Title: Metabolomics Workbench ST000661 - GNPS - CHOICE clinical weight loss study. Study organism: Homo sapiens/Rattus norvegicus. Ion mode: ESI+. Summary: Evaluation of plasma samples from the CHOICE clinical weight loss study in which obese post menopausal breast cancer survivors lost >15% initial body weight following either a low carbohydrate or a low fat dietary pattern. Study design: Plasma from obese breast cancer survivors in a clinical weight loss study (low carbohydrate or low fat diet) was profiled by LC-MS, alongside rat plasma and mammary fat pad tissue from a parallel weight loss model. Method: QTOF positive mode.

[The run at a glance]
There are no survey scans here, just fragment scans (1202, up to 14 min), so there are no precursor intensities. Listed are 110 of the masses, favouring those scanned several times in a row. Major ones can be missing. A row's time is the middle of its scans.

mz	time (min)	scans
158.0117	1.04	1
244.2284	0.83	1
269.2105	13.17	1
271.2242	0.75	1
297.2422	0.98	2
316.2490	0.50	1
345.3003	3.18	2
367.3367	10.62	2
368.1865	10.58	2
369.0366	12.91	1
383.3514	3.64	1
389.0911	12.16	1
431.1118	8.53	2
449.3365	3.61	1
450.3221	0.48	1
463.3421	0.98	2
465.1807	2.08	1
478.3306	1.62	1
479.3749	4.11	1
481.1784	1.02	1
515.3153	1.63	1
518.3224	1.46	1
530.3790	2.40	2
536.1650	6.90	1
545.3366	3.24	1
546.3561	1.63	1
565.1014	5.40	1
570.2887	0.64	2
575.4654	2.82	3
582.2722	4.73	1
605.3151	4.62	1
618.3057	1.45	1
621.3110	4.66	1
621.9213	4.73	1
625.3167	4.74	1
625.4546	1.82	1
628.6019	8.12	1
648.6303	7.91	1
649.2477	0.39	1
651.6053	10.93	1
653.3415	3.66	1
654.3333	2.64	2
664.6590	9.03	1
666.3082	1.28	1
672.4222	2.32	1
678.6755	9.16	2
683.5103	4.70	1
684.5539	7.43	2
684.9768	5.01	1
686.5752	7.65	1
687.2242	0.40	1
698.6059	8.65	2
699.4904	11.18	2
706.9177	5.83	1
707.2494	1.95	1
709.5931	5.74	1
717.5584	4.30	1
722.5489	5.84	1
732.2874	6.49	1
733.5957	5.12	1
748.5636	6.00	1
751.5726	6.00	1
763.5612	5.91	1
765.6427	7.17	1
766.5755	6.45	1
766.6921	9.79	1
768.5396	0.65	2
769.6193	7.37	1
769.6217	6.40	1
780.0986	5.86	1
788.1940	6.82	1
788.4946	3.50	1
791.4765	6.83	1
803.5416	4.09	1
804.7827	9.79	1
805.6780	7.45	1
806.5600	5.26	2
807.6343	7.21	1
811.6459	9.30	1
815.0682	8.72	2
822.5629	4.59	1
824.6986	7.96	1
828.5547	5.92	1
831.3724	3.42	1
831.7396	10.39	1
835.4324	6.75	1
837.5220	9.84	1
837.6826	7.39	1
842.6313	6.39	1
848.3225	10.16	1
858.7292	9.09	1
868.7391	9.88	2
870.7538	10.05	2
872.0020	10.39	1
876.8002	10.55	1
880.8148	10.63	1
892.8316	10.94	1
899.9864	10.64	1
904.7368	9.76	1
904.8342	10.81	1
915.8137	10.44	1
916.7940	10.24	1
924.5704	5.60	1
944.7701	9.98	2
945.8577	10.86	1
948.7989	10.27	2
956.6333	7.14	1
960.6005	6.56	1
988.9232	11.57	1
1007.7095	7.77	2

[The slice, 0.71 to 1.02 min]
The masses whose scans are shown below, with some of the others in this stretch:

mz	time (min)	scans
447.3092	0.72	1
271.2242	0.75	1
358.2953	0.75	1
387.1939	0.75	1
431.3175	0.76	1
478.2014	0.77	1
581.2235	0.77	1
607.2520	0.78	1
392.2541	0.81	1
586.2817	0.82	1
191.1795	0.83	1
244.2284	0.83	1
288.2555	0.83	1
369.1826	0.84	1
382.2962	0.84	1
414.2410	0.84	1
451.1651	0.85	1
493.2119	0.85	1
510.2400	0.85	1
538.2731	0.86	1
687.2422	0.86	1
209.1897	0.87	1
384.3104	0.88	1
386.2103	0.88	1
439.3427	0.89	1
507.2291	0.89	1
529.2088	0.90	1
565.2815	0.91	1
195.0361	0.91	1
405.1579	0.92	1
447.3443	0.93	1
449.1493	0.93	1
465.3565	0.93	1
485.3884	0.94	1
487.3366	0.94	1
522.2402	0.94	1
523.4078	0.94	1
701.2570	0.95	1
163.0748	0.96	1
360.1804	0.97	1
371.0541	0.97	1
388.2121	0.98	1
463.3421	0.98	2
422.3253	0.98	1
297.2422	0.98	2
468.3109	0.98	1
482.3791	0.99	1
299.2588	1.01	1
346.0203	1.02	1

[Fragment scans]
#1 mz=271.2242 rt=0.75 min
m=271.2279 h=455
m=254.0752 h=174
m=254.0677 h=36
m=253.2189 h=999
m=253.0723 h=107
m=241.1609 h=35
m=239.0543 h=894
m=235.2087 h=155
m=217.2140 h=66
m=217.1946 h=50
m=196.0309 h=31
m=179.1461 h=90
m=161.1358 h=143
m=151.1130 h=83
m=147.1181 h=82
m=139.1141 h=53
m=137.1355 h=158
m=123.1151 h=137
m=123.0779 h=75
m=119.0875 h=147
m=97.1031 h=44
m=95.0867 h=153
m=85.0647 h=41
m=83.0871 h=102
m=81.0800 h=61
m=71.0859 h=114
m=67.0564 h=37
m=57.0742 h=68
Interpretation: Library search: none. Formula: undetermined. Fragments with one fitting formula: 71.0859 C5H11+.

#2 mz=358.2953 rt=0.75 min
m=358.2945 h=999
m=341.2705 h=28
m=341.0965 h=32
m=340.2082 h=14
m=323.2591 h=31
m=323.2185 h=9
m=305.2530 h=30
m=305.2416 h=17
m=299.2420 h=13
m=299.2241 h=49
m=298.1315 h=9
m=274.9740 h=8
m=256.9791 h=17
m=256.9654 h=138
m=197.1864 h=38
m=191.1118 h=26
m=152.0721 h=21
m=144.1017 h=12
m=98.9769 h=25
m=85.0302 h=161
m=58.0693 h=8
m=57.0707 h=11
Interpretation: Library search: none. Formula: undetermined. Neutral losses: NH3 to 341.2705, H2O + NH3 to 323.2591. Fragments with one fitting formula: 57.0707 C4H9+.

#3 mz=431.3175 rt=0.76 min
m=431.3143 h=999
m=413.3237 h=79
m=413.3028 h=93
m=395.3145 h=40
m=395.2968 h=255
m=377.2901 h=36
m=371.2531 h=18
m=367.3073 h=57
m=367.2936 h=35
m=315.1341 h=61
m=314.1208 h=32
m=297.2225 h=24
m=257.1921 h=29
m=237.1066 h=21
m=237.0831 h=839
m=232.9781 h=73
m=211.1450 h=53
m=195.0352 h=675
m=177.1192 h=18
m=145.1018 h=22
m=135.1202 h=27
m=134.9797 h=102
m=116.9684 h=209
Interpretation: Ion formula probably C27H43O4+. Some main peaks are unassigned, so the spectrum may be mixed.

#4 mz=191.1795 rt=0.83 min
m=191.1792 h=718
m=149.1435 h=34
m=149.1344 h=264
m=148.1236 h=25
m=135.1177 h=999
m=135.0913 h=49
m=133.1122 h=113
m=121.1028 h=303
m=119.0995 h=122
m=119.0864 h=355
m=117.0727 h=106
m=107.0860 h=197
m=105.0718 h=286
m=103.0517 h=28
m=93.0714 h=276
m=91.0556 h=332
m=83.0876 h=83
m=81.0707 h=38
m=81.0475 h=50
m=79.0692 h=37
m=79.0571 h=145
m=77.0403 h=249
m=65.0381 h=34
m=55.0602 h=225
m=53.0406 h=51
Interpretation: The ion is C14H23+. This scan alone may not settle the call.

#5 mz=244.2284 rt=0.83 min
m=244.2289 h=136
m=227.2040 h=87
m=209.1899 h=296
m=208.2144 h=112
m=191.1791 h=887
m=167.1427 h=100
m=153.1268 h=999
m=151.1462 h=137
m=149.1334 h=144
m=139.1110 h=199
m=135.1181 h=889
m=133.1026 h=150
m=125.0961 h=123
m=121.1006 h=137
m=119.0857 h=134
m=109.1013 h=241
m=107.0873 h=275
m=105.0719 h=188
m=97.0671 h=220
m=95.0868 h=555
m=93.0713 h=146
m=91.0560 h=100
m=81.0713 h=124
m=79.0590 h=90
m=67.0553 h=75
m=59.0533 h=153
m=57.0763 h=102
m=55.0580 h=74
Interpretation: Ion formula probably C14H30NO2+. This scan alone may not settle the call. Some main peaks are unassigned, so the spectrum may be mixed.

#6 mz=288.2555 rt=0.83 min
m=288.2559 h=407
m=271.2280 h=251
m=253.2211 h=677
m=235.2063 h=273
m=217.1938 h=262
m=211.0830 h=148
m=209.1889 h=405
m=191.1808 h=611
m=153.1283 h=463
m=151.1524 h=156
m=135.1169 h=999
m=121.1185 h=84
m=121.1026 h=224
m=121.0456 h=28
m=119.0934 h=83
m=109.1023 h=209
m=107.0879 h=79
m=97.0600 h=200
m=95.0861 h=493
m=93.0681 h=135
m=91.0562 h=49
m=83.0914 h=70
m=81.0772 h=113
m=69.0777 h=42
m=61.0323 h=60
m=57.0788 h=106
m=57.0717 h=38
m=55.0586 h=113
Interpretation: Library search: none. Formula: undetermined.

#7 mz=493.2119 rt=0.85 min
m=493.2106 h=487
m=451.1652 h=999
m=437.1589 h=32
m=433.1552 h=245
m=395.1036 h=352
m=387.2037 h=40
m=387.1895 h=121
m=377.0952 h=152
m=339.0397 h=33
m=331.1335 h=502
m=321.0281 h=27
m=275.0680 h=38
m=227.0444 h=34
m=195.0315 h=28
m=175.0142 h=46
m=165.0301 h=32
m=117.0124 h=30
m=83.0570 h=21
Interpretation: Ion formula probably C22H39O8P2+. Another ion of the same compound would help confirm this.
Peak assignments:
- m/z 395.1036 C15H25O8P2+ (C7H14 lost)
- m/z 433.1552 C19H31O7P2+ (C3H8O lost)
- m/z 451.1652 C19H33O8P2+ (C3H6 lost)
- m/z 493.2106 precursor

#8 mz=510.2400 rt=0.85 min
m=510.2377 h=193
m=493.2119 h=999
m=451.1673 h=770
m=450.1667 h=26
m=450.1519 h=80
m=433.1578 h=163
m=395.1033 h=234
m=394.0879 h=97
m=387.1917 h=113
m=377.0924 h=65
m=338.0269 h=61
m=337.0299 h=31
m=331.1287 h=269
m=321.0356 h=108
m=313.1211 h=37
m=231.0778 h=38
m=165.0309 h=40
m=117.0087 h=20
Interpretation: Likely formula C22H38O8P2 ([M+NH4]+, ion C22H42NO8P2+). This scan alone may not settle the call.
Peak assignments:
- m/z 165.0309 C5H10O4P+
- m/z 395.1033 C15H25O8P2+
- m/z 451.1673 C19H33O8P2+ (C3H9N lost)
- m/z 493.2119 C22H39O8P2+ (NH3 lost)
- m/z 510.2377 precursor

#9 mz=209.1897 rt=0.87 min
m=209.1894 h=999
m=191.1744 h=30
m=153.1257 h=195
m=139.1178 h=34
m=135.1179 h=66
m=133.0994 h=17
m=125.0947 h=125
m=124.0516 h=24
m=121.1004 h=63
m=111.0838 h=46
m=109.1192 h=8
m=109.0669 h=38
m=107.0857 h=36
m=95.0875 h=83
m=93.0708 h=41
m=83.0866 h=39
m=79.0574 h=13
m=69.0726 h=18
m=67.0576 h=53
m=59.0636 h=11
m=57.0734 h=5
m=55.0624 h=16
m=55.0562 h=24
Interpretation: Likely formula C14H24O ([M+H]+, ion C14H25O+).

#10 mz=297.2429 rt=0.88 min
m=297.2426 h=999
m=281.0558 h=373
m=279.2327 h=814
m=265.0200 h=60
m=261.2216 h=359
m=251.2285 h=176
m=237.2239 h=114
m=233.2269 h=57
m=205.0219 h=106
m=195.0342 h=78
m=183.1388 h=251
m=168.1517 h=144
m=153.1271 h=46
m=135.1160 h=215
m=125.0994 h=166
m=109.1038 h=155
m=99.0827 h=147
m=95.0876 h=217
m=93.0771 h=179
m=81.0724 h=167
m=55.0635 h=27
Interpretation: The ion is C18H33O3+.

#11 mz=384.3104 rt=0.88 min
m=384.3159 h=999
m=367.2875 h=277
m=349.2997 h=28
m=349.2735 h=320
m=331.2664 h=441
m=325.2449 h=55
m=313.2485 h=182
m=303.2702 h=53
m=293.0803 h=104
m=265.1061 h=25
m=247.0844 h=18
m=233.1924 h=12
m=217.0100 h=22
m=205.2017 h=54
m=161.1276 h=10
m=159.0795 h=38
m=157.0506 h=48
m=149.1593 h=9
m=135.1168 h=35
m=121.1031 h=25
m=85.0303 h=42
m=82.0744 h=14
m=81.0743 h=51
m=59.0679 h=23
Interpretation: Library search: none. Formula: undetermined. Neutral losses: H2O + NH3 to 349.2735. Fragments with one fitting formula: 135.1168 C10H15+.

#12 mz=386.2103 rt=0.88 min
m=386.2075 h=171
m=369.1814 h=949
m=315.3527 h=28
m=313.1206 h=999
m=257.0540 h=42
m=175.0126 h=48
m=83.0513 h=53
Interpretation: Ion formula probably C19H33NO5P+.
Peak assignments:
- m/z 313.1206 C15H22O5P+ (C4H11N lost)
- m/z 369.1814 C19H30O5P+ (NH3 lost)
- m/z 386.2075 precursor

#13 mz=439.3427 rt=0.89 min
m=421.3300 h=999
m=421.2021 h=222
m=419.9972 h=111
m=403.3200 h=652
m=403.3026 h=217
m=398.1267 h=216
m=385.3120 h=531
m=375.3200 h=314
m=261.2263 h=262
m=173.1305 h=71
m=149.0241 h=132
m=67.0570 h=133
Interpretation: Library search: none. Tentative formulas, best first: C26H47O5+ 0.91. Top candidate: [M+H]+ of C26H46O5. Assuming C26H47O5+: fragments: 421.3300 C26H45O4+, 403.3200 C26H43O3+, 385.3120 C26H41O2+, 149.0241 C8H5O3+. Neutral losses: 3 H2O to 385.3120.

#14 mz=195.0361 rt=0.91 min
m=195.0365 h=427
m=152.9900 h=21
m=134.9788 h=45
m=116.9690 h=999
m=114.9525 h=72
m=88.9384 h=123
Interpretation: Likely inorganic or metal-containing ion.

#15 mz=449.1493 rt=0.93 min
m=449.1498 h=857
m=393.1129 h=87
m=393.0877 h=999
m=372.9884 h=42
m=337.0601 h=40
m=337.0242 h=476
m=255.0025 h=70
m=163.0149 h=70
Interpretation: Ion formula probably C19H31O8P2+. This scan alone may not settle the call.
Peak assignments:
- m/z 163.0149 C5H8O4P+
- m/z 337.0242 C11H15O8P2+
- m/z 337.0601 C12H19O7P2+
- m/z 393.0877 C15H23O8P2+ (C4H8 lost)
- m/z 449.1498 precursor
Possible structures for C19H30O8P2 [M+H]+ (probability):
- CC(C)(C)c1ccc(OP2(=O)OCC3(COP(=O)(O)OC3)CO2)c(C(C)(C)C)c1 (0.32)
- other (0.68)

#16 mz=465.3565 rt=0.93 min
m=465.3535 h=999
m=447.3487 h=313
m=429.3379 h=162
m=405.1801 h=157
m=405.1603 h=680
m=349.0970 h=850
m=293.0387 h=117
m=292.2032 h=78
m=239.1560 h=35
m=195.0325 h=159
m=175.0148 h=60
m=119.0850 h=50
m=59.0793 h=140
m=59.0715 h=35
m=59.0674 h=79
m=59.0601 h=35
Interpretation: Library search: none. Formula: undetermined. Neutral losses: 2 H2O to 429.3379. Fragments with one fitting formula: 119.0850 C9H11+.

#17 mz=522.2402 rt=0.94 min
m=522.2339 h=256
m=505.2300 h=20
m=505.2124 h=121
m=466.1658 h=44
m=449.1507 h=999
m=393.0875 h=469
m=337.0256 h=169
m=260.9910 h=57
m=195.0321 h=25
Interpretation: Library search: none. Tentative formulas, best first: C27H37N3NaO4S+ 0.08. Neutral losses: NH3 to 505.2124.

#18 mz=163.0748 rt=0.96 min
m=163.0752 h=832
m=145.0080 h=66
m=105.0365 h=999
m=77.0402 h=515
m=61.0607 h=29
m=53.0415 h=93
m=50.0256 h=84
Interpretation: The ion is C10H11O2+. This scan alone may not settle the call. Some main peaks are unassigned, so the spectrum may be mixed.

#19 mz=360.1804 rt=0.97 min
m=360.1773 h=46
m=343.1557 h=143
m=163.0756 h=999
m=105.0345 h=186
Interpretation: [M+NH4]+ of C20H22O5; a weak lead is Di(propylene glycol) dibenzoate, CC(COCC(C)OC(=O)c1ccccc1)OC(=O)c1ccccc1 or something close to it.
Peak assignments:
- m/z 105.0345 C7H5O+
- m/z 163.0756 C10H11O2+
- m/z 343.1557 C20H23O5+ (NH3 lost)
- m/z 360.1773 precursor
Possible structures for C20H22O5 [M+NH4]+ (probability):
- Di(propylene glycol) dibenzoate, CC(COCC(C)OC(=O)c1ccccc1)OC(=O)c1ccccc1 (0.40)
- 3-(3-benzoyloxypropoxy)propyl benzoate, O=C(OCCCOCCCOC(=O)c1ccccc1)c1ccccc1 (0.08)
- 2-(2-benzoyloxypropoxy)propyl benzoate, CC(COC(=O)c1ccccc1)OCC(C)OC(=O)c1ccccc1 (0.04)
- 2-(1-benzoyloxypropan-2-yloxy)propyl benzoate, CC(COC(=O)c1ccccc1)OC(C)COC(=O)c1ccccc1 (0.03)
- other (0.45)

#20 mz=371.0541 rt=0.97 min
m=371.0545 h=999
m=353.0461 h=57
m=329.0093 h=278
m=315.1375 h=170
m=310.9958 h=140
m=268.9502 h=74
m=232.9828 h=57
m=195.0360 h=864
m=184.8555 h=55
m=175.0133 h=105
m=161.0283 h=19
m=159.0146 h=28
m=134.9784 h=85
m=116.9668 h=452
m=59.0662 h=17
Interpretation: Likely metal adduct ion.

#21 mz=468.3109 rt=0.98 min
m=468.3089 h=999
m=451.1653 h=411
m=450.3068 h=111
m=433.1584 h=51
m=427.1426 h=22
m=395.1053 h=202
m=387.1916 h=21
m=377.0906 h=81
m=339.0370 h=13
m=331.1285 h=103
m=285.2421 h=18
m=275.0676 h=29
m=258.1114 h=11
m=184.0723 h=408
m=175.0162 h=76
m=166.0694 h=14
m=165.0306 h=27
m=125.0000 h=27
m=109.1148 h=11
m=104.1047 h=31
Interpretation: The ion is C22H47NO7P+.

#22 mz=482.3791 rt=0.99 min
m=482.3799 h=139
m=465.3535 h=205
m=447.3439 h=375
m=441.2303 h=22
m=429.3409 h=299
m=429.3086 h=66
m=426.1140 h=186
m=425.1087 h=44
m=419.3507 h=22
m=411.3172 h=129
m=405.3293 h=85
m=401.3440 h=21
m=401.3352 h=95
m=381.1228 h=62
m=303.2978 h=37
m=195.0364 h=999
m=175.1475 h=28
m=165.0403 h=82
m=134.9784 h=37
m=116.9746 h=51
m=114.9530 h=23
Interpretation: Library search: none. Formula: undetermined. Neutral losses: NH3 to 465.3535, H2O + NH3 to 447.3439.

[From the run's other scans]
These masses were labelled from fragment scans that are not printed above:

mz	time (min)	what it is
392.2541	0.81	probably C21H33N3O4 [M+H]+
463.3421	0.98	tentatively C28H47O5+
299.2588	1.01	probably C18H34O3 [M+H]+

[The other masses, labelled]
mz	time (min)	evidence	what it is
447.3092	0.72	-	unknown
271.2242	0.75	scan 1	unknown
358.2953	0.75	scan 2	unknown
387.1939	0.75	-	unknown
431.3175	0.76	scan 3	tentatively C27H43O4+ (the spectrum may be mixed)
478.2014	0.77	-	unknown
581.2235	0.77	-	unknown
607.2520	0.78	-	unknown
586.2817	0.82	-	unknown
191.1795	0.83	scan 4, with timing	probably [M+H-H2O]+ of the molecule that gives 209.1897 (C14H24O)
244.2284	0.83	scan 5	tentatively C14H30NO2+ (the spectrum may be mixed)
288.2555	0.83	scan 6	unknown
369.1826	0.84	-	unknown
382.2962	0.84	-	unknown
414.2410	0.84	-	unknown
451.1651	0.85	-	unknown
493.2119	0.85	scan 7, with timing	probably [M+H]+ of the molecule that gives 510.2400 (C22H38O8P2)
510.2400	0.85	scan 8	probably C22H38O8P2 [M+NH4]+
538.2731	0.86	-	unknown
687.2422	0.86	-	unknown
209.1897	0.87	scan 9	probably C14H24O [M+H]+
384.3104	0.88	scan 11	unknown
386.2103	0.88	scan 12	tentatively C19H33NO5P+
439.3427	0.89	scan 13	unknown
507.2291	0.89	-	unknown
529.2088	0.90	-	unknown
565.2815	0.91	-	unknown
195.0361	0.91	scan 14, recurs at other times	probably an inorganic or metal-containing ion (perhaps background, or a peak's tail)
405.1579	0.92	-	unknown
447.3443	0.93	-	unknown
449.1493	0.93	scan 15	tentatively C19H31O8P2+
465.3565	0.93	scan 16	unknown
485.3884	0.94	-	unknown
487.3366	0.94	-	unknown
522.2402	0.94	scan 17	unknown
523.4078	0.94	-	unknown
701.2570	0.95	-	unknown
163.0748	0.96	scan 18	probably C10H11O2+ (the spectrum may be mixed)
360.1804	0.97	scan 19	tentatively Di(propylene glycol) dibenzoate or an isomer, C20H22O5 [M+NH4]+, usually a lab contaminant
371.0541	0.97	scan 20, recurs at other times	probably a metal adduct ion (perhaps background, or a peak's tail)
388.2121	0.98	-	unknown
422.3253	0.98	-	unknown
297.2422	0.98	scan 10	probably C18H33O3+
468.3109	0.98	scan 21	probably C22H47NO7P+
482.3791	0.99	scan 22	unknown
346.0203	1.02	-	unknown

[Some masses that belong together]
- At 0.85 min, 2 masses probably come from one molecule, C22H38O8P2: 510.2400 [M+NH4]+ and 493.2119 [M+H]+.
- At 0.87 min, 2 masses probably come from one molecule, C14H24O: 209.1897 [M+H]+ and 191.1795 [M+H-H2O]+.